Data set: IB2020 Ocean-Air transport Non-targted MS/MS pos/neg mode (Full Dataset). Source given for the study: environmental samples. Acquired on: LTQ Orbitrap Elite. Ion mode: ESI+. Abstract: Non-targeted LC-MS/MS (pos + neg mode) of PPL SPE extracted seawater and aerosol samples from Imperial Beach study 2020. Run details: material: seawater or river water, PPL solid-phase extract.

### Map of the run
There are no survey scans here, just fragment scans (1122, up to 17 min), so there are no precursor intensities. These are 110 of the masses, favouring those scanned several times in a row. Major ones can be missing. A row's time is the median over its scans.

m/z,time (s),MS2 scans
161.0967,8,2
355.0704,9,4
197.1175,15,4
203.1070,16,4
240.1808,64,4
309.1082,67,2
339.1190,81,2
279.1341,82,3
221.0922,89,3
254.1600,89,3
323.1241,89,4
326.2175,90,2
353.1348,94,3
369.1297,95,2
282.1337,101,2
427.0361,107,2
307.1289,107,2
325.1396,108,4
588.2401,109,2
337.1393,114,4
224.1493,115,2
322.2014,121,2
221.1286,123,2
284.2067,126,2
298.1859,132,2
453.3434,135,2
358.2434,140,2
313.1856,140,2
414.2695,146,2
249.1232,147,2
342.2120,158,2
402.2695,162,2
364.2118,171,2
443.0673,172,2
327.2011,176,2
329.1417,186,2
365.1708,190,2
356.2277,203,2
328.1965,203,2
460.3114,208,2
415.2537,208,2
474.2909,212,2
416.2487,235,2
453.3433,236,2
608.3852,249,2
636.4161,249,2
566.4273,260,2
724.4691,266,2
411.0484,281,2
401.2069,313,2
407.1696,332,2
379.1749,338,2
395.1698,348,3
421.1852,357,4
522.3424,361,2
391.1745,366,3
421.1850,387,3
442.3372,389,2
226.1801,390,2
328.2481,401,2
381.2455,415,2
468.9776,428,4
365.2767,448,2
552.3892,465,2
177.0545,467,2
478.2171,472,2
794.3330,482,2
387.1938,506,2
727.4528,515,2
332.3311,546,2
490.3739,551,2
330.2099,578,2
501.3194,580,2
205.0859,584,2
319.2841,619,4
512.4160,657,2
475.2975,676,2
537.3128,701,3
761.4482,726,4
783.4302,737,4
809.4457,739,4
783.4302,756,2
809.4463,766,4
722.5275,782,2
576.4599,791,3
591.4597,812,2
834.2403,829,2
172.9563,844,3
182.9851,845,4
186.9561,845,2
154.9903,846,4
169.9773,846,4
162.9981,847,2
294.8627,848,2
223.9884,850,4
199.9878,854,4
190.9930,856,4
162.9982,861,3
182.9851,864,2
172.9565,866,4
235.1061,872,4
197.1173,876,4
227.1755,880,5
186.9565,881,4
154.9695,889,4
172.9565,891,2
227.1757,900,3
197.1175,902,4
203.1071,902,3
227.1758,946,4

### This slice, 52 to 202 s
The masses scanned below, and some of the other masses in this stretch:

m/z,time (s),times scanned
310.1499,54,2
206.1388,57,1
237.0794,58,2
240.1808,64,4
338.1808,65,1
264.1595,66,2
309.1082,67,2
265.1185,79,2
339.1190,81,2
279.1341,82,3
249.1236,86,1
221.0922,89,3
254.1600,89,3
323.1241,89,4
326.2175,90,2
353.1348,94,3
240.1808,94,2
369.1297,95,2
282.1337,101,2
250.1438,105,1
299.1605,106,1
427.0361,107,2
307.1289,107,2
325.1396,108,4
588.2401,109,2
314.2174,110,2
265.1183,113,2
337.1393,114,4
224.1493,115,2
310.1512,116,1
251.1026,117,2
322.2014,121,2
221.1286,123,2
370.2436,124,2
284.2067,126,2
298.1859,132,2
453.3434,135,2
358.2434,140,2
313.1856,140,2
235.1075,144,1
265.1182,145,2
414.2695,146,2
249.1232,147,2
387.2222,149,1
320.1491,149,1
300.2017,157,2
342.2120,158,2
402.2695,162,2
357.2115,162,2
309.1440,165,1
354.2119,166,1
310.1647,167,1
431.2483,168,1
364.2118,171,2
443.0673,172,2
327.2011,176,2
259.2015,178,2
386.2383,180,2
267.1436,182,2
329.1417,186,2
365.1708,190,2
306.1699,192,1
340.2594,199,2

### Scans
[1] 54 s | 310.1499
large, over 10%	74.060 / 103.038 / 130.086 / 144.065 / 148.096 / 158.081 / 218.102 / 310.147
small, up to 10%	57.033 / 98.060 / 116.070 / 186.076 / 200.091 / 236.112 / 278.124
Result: The ion is C12H24NO8+. (p = 0.97).
Assigned peaks:
- 74.060 C3H8NO+
- 103.038 C4H7O3+
- 130.086 C6H12NO2+
- 144.065 C6H10NO3+
- 148.096 C6H14NO3+
- 158.081 C7H12NO3+
- 218.102 C9H16NO5+ (C3H8O3 lost)
- 310.147 C12H24NO8+ (precursor)

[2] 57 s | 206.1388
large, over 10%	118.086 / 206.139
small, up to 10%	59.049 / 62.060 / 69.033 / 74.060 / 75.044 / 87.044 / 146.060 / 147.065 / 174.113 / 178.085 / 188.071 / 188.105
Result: The ion is C9H20NO4+. (p = 0.92).
Assigned peaks:
- 59.049 C3H7O+
- 62.060 C2H8NO+
- 69.033 C4H5O+
- 74.060 C3H8NO+
- 75.044 C3H7O2+
- 87.044 C4H7O2+
- 118.086 C5H12NO2+ (C4H8O2 lost)
- 147.065 C6H11O4+ (C3H9N lost)
- 174.113 C8H16NO3+ (CH4O lost)
- 206.139 C9H20NO4+ (precursor)

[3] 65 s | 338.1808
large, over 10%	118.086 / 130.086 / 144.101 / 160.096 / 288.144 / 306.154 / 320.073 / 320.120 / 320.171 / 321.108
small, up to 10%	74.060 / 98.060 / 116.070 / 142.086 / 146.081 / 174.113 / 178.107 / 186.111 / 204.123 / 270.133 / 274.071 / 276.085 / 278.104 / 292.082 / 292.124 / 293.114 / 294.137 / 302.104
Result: The ion is C14H28NO8+. (p = 1.00).
Assigned peaks:
- 74.060 C3H8NO+
- 98.060 C5H8NO+
- 116.070 C5H10NO2+
- 118.086 C5H12NO2+
- 130.086 C6H12NO2+
- 142.086 C7H12NO2+
- 144.101 C7H14NO2+
- 146.081 C6H12NO3+
- 160.096 C7H14NO3+
- 178.107 C7H16NO4+
- 186.111 C9H16NO3+
- 204.123 C9H18NO4+
- 270.133 C13H20NO5+
- 288.144 C13H22NO6+
- 306.154 C13H24NO7+ (CH4O lost)

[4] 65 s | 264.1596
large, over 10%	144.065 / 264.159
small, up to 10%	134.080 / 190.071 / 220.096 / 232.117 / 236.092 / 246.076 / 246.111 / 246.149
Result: The ion is C15H22NO3+. (p = 0.94).
Assigned peaks:
- 144.065 C6H10NO3+
- 246.149 C15H20NO2+ (H2O lost)
- 264.159 C15H22NO3+ (precursor)

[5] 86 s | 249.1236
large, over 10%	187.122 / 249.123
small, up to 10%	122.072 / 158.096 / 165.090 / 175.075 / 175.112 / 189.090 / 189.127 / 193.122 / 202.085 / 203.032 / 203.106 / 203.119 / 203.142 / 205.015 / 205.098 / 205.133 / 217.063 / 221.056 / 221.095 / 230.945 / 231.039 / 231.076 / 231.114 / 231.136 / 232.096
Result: The ion is C13H17N2O3+. (p = 1.00).
Assigned peaks:
- 158.096 C11H12N+ (C2H5NO3 lost)
- 165.090 C10H13O2+ (C3H4N2O lost)
- 175.075 C11H11O2+ (C2H6N2O lost)
- 175.112 C12H15O+ (CH2N2O2 lost)
- 187.122 C12H15N2+ (CH2O3 lost)
- 189.090 C12H13O2+ (CH4N2O lost)
- 193.122 C12H17O2+ (CN2O lost)
- 202.085 C12H12NO2+ (CH5NO lost)
- 205.133 C12H17N2O+ (CO2 lost)
- 232.096 C13H14NO3+ (NH3 lost)
- 249.123 C13H17N2O3+ (precursor)

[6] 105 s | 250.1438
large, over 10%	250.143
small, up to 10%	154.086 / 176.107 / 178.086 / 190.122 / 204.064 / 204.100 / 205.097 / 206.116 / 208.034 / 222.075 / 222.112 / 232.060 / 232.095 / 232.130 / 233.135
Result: The ion is C14H20NO3+. This scan alone may not settle the call.

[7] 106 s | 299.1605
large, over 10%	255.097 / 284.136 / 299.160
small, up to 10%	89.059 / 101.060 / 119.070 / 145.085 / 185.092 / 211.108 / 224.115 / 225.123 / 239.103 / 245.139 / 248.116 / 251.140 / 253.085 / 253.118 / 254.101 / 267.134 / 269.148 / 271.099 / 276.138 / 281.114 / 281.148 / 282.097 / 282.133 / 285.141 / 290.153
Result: C14H23N2O5+; most likely C14H22N2O5 as [M+H]+. No structure assigned. (p = 0.93).
Assigned peaks:
- 89.059 C4H9O2+
- 101.060 C5H9O2+
- 119.070 C5H11O3+
- 145.085 C7H13O3+
- 185.092 C8H13N2O3+
- 225.123 C11H17N2O3+ (C3H6O2 lost)
- 254.101 C12H16NO5+ (C2H7N lost)
- 255.097 C11H15N2O5+ (C3H8 lost)
- 267.134 C13H19N2O4+ (CH4O lost)
- 269.148 C13H21N2O4+ (CH2O lost)
- 281.148 C14H21N2O4+ (H2O lost)
- 282.133 C14H20NO5+ (NH3 lost)
- 284.136 C13H20N2O5+•
- 299.160 C14H23N2O5+ (precursor)

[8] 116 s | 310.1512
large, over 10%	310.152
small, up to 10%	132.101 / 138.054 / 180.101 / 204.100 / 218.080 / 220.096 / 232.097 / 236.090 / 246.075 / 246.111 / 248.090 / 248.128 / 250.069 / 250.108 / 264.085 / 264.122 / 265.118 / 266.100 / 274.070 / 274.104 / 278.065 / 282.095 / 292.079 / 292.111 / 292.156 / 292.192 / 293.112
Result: Reads as metal adduct ion. (p = 0.55)

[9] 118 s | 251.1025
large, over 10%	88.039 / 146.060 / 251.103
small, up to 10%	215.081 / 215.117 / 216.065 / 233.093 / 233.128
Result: C12H15N2O4+; most likely C12H14N2O4 as [M+H]+. No structure assigned. (p = 0.80).
Possible structures for C12H14N2O4 [M+H]+ (probability):
- COC(=O)C(N)CC1(O)C(=O)Nc2ccccc21 (in silico): 0.10
- other: 0.90
Assigned peaks:
- 88.039 C3H6NO2+
- 146.060 C9H8NO+
- 215.081 C12H11N2O2+ (2 H2O lost)
- 251.103 C12H15N2O4+ (precursor)

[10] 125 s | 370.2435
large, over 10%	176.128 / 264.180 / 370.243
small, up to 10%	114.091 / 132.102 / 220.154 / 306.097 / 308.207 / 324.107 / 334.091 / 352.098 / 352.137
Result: C16H36NO8+; most likely C16H35NO8 as [M+H]+. No structure assigned. (p = 0.93).
Assigned peaks:
- 114.091 C6H12NO+
- 132.102 C6H14NO2+
- 176.128 C8H18NO3+
- 220.154 C10H22NO4+
- 264.180 C12H26NO5+
- 370.243 C16H36NO8+ (precursor)

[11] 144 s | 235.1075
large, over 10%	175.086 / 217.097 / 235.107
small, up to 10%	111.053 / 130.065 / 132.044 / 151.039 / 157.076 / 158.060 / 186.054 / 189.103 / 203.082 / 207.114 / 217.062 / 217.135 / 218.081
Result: C12H15N2O3+; most likely C12H14N2O3 as [M+H]+. No structure assigned. (p = 0.91).
Possible structures for C12H14N2O3 [M+H]+ (probability):
- COC(=O)C(N)CC1C(=O)Nc2ccccc21 (in silico): 0.15
- COC(=O)CC1c2ccccc2NC(=O)C1N: 0.05
- COC(=O)C1CC2c3ccccc3NOC2N1: 0.05
- COC(=O)C1CC2(O)c3ccccc3NC2N1: 0.05
- other: 0.70
Assigned peaks:
- 130.065 C9H8N+
- 151.039 C8H7O3+ (C4H8N2 lost)
- 158.060 C10H8NO+ (C2H7NO2 lost)
- 175.086 C10H11N2O+ (C2H4O2 lost)
- 217.097 C12H13N2O2+ (H2O lost)
- 218.081 C12H12NO3+ (NH3 lost)
- 235.107 C12H15N2O3+ (precursor)

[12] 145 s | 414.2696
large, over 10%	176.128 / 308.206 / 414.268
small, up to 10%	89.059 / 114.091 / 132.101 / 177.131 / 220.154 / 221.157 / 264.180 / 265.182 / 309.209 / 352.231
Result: Best ion formula, uncertain: C18H40NO9+. (p = 0.82).
Assigned peaks:
- 114.091 C6H12NO+
- 132.101 C6H14NO2+
- 176.128 C8H18NO3+
- 220.154 C10H22NO4+
- 264.180 C12H26NO5+
- 308.206 C14H30NO6+
- 352.231 C16H34NO7+ (C2H6O2 lost)
- 414.268 C18H40NO9+ (precursor)

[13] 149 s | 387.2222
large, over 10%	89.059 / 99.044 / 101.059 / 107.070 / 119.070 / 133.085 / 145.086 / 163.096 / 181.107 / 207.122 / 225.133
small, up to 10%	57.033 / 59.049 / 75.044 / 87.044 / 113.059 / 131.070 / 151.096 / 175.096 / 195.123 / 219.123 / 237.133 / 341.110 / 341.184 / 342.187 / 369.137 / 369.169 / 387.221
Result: C16H35O10+; most likely C16H34O10 as [M+H]+. No structure assigned. (p = 0.98).
Possible structures for C16H34O10 [M+H]+ (probability):
- OCCOCCOCC(O)COCCOCC(O)COCCOCCO (in silico): 0.11
- OCCOCC(COCCOCC(COCCO)OCCO)OCCO: 0.05
- other: 0.84
Assigned peaks:
- 57.033 C3H5O+
- 75.044 C3H7O2+
- 87.044 C4H7O2+
- 89.059 C4H9O2+
- 99.044 C5H7O2+
- 101.059 C5H9O2+
- 107.070 C4H11O3+
- 119.070 C5H11O3+
- 131.070 C6H11O3+
- 133.085 C6H13O3+
- 145.086 C7H13O3+
- 151.096 C6H15O4+
- 163.096 C7H15O4+
- 175.096 C8H15O4+
- 181.107 C7H17O5+
- 207.122 C9H19O5+
- 225.133 C9H21O6+
- 387.221 C16H35O10+ (precursor)

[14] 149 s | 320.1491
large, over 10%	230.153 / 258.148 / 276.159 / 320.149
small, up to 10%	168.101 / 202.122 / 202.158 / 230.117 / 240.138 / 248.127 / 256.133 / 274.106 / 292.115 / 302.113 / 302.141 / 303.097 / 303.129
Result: The ion is C17H22NO5+. (p = 0.98).
Assigned peaks:
- 202.158 C14H20N+
- 230.153 C15H20NO+ (C2H2O4 lost)
- 248.127 C14H18NO3+ (C3H4O2 lost)
- 258.148 C16H20NO2+ (CH2O3 lost)
- 276.159 C16H22NO3+ (CO2 lost)
- 302.113 C17H18O5+•
- 320.149 C17H22NO5+ (precursor)

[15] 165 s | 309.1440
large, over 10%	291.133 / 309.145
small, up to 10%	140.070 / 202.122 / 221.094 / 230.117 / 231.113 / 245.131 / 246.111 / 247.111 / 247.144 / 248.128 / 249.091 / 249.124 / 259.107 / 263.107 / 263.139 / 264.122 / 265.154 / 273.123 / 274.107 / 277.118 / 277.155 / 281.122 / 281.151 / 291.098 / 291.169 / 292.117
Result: The ion is C15H21N2O5+. (p = 1.00).
Assigned peaks:
- 140.070 C7H10NO2+
- 230.117 C14H16NO2+ (CH5NO3 lost)
- 246.111 C14H16NO3+ (CH5NO2 lost)
- 247.144 C14H19N2O2+ (CH2O3 lost)
- 248.128 C14H18NO3+ (CH3NO2 lost)
- 259.107 C14H15N2O3+
- 264.122 C14H18NO4+ (CH3NO lost)
- 265.154 C14H21N2O3+ (CO2 lost)
- 273.123 C15H17N2O3+ (2 H2O lost)
- 274.107 C15H16NO4+ (H2O + NH3 lost)
- 291.133 C15H19N2O4+ (H2O lost)
- 292.117 C15H18NO5+ (NH3 lost)
- 309.145 C15H21N2O5+ (precursor)

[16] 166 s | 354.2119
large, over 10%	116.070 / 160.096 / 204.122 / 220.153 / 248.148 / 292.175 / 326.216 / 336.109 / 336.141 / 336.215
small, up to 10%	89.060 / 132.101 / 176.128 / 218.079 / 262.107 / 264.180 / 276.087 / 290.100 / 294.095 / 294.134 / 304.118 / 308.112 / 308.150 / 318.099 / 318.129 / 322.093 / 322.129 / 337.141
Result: C15H32NO8+; most likely C15H31NO8 as [M+H]+. No structure assigned. (p = 0.93).
Assigned peaks:
- 116.070 C5H10NO2+
- 160.096 C7H14NO3+
- 176.128 C8H18NO3+
- 204.122 C9H18NO4+
- 220.153 C10H22NO4+
- 248.148 C11H22NO5+
- 292.175 C13H26NO6+ (C2H6O2 lost)
- 326.216 C14H32NO7+ (CO lost)

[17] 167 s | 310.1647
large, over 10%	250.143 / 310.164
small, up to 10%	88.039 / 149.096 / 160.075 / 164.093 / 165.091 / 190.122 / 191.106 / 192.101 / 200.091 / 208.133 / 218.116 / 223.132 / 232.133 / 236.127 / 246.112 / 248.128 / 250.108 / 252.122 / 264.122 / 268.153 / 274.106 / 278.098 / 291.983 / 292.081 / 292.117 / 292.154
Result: The ion is C16H24NO5+. (p = 1.00).
Assigned peaks:
- 88.039 C3H6NO2+
- 149.096 C10H13O+
- 160.075 C10H10NO+
- 165.091 C10H13O2+
- 190.122 C12H16NO+
- 191.106 C12H15O2+
- 192.101 C11H14NO2+
- 200.091 C9H14NO4+
- 208.133 C12H18NO2+
- 218.116 C13H16NO2+ (C3H8O3 lost)
- 223.132 C13H19O3+ (C3H5NO2 lost)
- 232.133 C14H18NO2+ (C2H6O3 lost)
- 236.127 C13H18NO3+ (C3H6O2 lost)
- 246.112 C14H16NO3+
- 248.128 C14H18NO3+ (C2H6O2 lost)
- 250.143 C14H20NO3+ (C2H4O2 lost)
- 252.122 C13H18NO4+ (C3H6O lost)
- 264.122 C14H18NO4+ (C2H6O lost)
- 268.153 C14H22NO4+ (C2H2O lost)
- 310.164 C16H24NO5+ (precursor)

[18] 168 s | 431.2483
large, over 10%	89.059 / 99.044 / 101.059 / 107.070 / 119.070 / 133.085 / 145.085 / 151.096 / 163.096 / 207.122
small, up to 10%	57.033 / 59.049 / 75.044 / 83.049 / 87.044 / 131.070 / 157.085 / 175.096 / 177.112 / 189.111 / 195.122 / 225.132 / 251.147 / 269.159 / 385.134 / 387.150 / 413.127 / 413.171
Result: C18H39O11+; most likely C18H38O11 as [M+H]+. No structure assigned. (p = 0.99). Class: Organooxygen compounds.
Assigned peaks:
- 57.033 C3H5O+
- 59.049 C3H7O+
- 75.044 C3H7O2+
- 87.044 C4H7O2+
- 89.059 C4H9O2+
- 99.044 C5H7O2+
- 101.059 C5H9O2+
- 107.070 C4H11O3+
- 119.070 C5H11O3+
- 131.070 C6H11O3+
- 133.085 C6H13O3+
- 145.085 C7H13O3+
- 151.096 C6H15O4+
- 163.096 C7H15O4+
- 177.112 C8H17O4+
- 207.122 C9H19O5+
- 225.132 C9H21O6+
- 269.159 C11H25O7+

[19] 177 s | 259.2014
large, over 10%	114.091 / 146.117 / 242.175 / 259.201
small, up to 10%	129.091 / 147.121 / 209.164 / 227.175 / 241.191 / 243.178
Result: C13H27N2O3+; most likely C13H26N2O3 as [M+H]+. No structure assigned. (p = 1.00). Class: Fatty Acyls.
Possible structures for C13H26N2O3 [M+H]+ (probability):
- methyl 6-(6-aminohexanoylamino)hexanoate, COC(=O)CCCCCNC(=O)CCCCCN (in silico): 0.21
- other: 0.79
Assigned peaks:
- 114.091 C6H12NO+
- 129.091 C7H13O2+
- 146.117 C7H16NO2+
- 227.175 C12H23N2O2+ (CH4O lost)
- 242.175 C13H24NO3+ (NH3 lost)
- 259.201 C13H27N2O3+ (precursor)

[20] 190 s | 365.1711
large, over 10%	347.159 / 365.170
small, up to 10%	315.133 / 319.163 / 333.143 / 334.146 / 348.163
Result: C18H25N2O6+; most likely C18H24N2O6 as [M+H]+. No structure assigned. (p = 0.77).
Assigned peaks:
- 315.133 C17H19N2O4+
- 319.163 C17H23N2O4+ (CH2O2 lost)
- 333.143 C17H21N2O5+ (CH4O lost)
- 347.159 C18H23N2O5+ (H2O lost)
- 365.170 C18H25N2O6+ (precursor)

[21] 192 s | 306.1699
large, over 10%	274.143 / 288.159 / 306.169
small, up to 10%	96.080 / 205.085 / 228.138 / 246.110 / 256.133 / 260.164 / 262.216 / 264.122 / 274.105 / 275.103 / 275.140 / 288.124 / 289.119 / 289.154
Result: C17H24NO4+; most likely C17H23NO4 as [M+H]+. No structure assigned. (p = 0.91).
Possible structures for C17H23NO4 [M+H]+ (probability):
- COC1CC=C2CCN3CCCC4(O)COC(=O)C=C4C23C1: 0.21
- COC1CC=C2CCN3CCCC4(CO)OC(=O)C=C4C23C1: 0.06
- CCC1=CC2CC3(OC(=O)C=C13)C1CCC(C(OC)OC)N21: 0.04
- COC(=O)CCC1CC2=CC(=O)OC23CC1N1CCCCC13 (in silico): 0.03
- other: 0.66
Assigned peaks:
- 96.080 C6H10N+
- 205.085 C12H13O3+
- 228.138 C15H18NO+ (C2H6O3 lost)
- 256.133 C16H18NO2+
- 260.164 C16H22NO2+ (CH2O2 lost)
- 264.122 C14H18NO4+ (C3H6 lost)
- 274.143 C16H20NO3+ (CH4O lost)
- 288.159 C17H22NO3+ (H2O lost)
- 306.169 C17H24NO4+ (precursor)

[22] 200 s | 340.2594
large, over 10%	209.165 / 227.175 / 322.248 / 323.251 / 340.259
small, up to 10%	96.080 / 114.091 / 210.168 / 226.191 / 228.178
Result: The ion is C18H34N3O3+. (p = 1.00). Class: Lactams.
Assigned peaks:
- 209.165 C12H21N2O+
- 227.175 C12H23N2O2+
- 322.248 C18H32N3O2+ (H2O lost)
- 340.259 C18H34N3O3+ (precursor)

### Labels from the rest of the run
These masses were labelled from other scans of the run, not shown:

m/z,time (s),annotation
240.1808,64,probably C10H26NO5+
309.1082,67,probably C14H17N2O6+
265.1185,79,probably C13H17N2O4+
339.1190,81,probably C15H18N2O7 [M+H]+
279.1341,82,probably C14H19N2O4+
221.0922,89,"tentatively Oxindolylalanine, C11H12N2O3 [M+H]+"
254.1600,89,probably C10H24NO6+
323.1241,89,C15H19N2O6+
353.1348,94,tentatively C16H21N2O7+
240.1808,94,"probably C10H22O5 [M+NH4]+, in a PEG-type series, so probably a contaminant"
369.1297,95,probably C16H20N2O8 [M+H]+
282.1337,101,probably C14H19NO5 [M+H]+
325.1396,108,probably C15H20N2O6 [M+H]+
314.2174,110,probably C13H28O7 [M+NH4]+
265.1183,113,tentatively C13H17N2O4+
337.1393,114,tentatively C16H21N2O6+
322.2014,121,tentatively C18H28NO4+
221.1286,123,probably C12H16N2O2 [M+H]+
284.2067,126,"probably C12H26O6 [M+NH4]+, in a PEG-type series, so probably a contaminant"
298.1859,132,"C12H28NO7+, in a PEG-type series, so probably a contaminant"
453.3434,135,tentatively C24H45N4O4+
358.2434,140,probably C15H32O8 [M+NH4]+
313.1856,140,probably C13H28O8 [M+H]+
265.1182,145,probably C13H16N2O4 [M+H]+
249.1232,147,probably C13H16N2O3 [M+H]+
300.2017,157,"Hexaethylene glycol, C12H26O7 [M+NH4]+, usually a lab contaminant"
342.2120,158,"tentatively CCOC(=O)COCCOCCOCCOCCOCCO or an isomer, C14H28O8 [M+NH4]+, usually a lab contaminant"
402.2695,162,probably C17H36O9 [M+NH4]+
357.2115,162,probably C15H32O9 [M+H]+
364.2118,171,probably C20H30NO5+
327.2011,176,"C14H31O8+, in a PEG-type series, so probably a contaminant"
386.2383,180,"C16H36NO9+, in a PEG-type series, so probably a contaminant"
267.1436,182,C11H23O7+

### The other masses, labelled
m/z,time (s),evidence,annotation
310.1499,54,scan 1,C12H24NO8+
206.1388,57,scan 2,C9H20NO4+
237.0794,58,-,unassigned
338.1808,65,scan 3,C14H28NO8+
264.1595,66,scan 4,C15H22NO3+
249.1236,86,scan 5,C13H17N2O3+
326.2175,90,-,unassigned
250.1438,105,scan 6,probably C14H20NO3+
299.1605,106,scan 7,probably C14H22N2O5 [M+H]+
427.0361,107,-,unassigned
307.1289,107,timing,probably [M+H-H2O]+ of the molecule that gives 325.1396 (C15H20N2O6)
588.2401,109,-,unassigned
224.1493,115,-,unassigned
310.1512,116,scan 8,probably a metal adduct ion
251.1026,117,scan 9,probably C12H14N2O4 [M+H]+
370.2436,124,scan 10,"probably C16H35NO8 [M+H]+, in a PEG-type series, so probably a contaminant"
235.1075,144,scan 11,probably C12H14N2O3 [M+H]+
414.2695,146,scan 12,"tentatively C18H40NO9+, in a PEG-type series, so probably a contaminant"
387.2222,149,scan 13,probably C16H34O10 [M+H]+
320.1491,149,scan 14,C17H22NO5+
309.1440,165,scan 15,C15H21N2O5+
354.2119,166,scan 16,probably C15H31NO8 [M+H]+
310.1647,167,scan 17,C16H24NO5+
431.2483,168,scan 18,probably C18H38O11 [M+H]+
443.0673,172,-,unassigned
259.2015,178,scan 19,probably C13H26N2O3 [M+H]+
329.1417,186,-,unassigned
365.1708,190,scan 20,probably C18H24N2O6 [M+H]+
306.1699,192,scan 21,probably C17H23NO4 [M+H]+
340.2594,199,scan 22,C18H34N3O3+

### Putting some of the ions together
- At 108 s, 2 masses probably come from one molecule, C15H20N2O6: 325.1396 [M+H]+ and 307.1289 [M+H-H2O]+.